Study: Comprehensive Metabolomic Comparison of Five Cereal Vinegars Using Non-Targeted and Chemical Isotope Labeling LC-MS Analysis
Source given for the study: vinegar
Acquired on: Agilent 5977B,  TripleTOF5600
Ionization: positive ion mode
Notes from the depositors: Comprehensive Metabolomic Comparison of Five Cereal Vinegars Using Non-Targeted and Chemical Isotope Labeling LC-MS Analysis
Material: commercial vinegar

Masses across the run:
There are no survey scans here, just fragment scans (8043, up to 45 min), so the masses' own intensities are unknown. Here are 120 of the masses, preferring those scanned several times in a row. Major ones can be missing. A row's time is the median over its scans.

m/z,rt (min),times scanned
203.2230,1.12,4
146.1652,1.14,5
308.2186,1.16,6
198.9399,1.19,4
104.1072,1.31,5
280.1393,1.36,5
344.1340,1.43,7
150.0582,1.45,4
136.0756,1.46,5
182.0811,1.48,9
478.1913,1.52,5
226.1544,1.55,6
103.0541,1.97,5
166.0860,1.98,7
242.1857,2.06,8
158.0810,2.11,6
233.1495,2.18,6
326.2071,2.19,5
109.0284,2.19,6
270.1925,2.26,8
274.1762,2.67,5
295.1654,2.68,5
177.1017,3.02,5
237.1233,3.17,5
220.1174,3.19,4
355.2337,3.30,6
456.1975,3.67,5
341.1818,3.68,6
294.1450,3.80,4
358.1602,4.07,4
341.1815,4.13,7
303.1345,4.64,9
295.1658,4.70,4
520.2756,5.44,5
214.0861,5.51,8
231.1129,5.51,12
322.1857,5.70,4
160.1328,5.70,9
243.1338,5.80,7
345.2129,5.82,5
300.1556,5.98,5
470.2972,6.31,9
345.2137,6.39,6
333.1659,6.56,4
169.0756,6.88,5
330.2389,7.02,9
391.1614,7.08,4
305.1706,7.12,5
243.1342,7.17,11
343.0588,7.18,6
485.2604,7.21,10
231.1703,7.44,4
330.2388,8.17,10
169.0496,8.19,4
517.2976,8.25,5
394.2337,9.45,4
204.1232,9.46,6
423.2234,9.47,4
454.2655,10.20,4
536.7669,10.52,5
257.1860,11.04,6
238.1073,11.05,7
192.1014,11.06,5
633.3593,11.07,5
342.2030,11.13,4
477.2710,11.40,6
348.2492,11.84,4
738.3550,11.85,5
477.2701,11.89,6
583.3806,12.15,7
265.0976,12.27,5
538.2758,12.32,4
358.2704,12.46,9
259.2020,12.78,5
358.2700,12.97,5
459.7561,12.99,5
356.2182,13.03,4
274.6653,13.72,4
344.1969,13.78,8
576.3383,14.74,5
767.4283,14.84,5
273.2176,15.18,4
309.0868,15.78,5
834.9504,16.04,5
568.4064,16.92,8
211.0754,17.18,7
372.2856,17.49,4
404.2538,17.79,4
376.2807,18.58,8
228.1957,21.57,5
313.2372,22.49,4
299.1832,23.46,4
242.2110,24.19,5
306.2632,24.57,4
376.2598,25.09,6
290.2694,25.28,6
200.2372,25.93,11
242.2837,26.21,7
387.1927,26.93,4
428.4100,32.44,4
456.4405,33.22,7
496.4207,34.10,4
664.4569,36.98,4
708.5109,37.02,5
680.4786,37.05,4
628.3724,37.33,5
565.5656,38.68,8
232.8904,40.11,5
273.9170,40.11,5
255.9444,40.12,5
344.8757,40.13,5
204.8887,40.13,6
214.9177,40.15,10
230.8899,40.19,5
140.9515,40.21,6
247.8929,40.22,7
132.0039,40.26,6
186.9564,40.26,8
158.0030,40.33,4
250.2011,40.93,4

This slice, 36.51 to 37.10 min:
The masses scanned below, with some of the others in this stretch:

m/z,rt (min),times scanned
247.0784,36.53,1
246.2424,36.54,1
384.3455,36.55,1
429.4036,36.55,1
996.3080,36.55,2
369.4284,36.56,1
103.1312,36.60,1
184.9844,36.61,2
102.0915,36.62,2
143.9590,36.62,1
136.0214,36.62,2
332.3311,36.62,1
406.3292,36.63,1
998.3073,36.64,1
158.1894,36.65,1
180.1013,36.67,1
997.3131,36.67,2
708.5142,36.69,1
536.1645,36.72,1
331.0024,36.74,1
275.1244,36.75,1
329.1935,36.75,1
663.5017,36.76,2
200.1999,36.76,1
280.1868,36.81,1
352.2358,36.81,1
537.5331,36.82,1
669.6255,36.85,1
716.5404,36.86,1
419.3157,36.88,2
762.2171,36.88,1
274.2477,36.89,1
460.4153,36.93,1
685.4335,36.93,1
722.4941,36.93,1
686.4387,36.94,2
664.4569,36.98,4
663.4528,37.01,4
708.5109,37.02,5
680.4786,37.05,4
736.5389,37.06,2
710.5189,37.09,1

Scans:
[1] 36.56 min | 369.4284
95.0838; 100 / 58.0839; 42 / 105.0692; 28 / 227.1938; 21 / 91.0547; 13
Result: Fragments with one fitting formula: 105.0692 C8H9+, 91.0547 C7H7+.

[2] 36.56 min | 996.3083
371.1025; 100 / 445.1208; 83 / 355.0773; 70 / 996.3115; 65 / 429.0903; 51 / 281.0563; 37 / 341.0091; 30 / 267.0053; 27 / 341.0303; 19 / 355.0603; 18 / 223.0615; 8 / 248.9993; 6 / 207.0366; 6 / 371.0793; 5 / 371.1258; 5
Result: Likely siloxane background ion. Estimated probability 0.95.

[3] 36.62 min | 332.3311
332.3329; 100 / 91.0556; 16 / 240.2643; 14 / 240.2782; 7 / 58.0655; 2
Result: [M]+ of C23H42N; probably Benzyl-dimethyl-tetradecylammonium, CCCCCCCCCCCCCC[N+](C)(C)Cc1ccccc1 or a near isomer.

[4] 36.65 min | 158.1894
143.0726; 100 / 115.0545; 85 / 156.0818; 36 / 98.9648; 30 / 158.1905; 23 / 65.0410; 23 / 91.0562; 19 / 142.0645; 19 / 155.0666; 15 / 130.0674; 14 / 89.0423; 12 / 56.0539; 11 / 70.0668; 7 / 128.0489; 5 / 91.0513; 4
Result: Unassigned.

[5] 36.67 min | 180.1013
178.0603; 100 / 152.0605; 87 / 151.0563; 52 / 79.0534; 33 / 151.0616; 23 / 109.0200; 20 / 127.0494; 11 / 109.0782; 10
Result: Ion formula probably C10H14NO2+.

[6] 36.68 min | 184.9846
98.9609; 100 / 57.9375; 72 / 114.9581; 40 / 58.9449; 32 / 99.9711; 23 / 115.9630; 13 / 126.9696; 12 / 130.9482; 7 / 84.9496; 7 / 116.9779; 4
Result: Likely inorganic or metal-containing ion. Estimated probability 0.80.

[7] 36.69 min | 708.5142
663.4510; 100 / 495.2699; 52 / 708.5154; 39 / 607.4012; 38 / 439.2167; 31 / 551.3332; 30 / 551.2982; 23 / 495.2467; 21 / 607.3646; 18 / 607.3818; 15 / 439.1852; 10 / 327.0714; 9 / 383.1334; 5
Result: Candidate ion formulas, none certain: C37H75NO9P+, score 0.19.

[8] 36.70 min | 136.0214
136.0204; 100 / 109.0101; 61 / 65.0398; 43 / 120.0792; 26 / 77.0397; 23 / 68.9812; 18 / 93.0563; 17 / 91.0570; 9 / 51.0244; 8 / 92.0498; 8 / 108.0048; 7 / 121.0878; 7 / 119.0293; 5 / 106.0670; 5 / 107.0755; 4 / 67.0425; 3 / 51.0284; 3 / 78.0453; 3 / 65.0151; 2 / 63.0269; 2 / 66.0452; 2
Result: Likely formula C7H5NS ([M+H]+, ion C7H6NS+).

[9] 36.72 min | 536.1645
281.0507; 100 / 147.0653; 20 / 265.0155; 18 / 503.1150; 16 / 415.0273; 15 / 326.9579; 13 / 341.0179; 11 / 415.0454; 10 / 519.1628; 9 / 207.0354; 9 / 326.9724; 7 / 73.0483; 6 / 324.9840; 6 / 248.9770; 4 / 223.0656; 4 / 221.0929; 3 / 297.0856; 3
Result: Likely siloxane background ion. Estimated probability 0.95.

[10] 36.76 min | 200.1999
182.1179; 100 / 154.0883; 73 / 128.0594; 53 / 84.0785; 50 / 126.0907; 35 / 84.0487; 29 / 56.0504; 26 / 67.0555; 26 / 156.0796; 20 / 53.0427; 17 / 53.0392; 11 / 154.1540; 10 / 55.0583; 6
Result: Fragments with one fitting formula: 56.0504 C3H6N+.

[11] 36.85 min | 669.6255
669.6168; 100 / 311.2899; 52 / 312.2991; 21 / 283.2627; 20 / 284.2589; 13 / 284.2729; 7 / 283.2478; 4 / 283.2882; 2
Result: Ion formula probably C41H82NO5+. What was isolated is the M+1 isotope of that ion.

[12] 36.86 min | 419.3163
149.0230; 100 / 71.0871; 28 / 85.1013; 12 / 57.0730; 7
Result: Ion formula probably C26H43O4+. This scan alone may not settle the call. Estimated probability 0.60.
Assigned peaks: 149.0230 C8H5O3+; 85.1013 C6H13+

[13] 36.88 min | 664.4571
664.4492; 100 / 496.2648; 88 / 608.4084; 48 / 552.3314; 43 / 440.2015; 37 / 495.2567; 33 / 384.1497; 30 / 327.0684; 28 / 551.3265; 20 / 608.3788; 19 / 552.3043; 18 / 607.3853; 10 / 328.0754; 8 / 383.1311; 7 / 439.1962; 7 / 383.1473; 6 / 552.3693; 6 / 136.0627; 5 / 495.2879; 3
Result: Ion formula probably C42H64O4P+. What was isolated is the M+1 isotope of that ion.

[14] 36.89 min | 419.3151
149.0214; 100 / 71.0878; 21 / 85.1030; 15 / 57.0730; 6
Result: Composition C26H43O4+; not identified further. This scan alone may not settle the call. Some main peaks are unassigned, so the spectrum may be mixed.

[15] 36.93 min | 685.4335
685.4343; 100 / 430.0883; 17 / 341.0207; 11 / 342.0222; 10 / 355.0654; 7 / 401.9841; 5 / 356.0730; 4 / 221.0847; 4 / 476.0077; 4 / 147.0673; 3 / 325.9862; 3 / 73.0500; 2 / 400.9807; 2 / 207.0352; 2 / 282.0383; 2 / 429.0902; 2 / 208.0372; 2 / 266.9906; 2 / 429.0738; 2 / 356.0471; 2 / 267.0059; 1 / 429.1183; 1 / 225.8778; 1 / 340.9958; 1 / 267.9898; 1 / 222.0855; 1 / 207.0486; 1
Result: Ion formula probably C42H63NaO4P+. Another ion of the same compound would help confirm this.

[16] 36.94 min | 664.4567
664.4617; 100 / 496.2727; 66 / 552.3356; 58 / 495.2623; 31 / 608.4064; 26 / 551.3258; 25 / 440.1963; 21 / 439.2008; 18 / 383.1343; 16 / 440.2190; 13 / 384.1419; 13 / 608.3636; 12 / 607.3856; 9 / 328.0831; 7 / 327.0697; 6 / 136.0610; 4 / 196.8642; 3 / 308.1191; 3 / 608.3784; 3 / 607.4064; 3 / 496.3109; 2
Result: Composition C42H64O4P+; not identified further. What was isolated is the M+1 isotope of that ion.

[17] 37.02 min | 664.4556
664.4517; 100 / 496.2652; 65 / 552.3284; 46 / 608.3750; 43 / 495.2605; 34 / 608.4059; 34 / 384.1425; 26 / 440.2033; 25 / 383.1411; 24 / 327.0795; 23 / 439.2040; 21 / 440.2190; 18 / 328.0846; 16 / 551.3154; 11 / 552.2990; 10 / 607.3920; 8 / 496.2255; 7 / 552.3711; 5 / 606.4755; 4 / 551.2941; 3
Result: Composition C42H64O4P+; not identified further. What was isolated is the M+1 isotope of that ion.

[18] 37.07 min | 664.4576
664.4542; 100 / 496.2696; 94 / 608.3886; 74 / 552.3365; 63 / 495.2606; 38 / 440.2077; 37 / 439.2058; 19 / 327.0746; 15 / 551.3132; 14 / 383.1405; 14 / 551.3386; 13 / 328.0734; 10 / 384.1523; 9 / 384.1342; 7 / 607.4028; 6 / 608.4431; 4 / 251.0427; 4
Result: Ion formula probably C42H64O4P+. What was isolated is the M+1 isotope of that ion.

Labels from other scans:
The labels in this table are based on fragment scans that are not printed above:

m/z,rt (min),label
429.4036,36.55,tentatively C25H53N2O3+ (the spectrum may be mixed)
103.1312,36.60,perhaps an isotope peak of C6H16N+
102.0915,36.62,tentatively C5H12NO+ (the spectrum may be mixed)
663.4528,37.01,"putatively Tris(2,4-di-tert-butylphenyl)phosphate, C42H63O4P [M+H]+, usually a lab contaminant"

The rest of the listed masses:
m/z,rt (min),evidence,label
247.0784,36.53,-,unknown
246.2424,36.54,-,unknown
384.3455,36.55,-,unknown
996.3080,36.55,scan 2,probably a siloxane background ion
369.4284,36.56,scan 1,unknown
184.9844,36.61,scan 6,probably an inorganic or metal-containing ion
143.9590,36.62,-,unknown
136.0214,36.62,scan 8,probably C7H5NS [M+H]+
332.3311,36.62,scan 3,"likely Benzyl-dimethyl-tetradecylammonium or an isomer, C23H42N [M]+, usually a lab contaminant"
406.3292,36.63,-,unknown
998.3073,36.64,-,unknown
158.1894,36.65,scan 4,unknown
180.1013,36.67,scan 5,tentatively C10H14NO2+
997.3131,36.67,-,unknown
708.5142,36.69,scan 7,unknown
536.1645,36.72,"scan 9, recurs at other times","probably a siloxane background ion (perhaps background, or a peak's tail)"
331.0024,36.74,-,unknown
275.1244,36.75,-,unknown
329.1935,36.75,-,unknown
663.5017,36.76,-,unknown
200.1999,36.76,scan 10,unknown
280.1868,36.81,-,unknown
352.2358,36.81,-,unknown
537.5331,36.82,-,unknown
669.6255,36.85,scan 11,perhaps an isotope peak of C41H82NO5+
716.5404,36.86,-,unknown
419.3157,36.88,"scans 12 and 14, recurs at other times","tentatively C26H43O4+ (perhaps background, or a peak's tail)"
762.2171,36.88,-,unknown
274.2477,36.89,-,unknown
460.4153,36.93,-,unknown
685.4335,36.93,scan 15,tentatively C42H63NaO4P+
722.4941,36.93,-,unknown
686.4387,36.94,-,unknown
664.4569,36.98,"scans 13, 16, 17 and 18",perhaps an isotope peak of C42H64O4P+
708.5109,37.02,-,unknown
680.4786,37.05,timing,"probably [M+NH4]+ of the molecule that gives 663.4528 (putatively Tris(2,4-di-tert-butylphenyl)phosphate), usually a lab contaminant"
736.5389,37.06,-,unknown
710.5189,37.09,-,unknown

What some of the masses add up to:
- At 37.01 min, 2 masses probably come from one molecule, putatively Tris(2,4-di-tert-butylphenyl)phosphate (C42H63O4P), usually a lab contaminant: 663.4528 [M+H]+ and 680.4786 [M+NH4]+.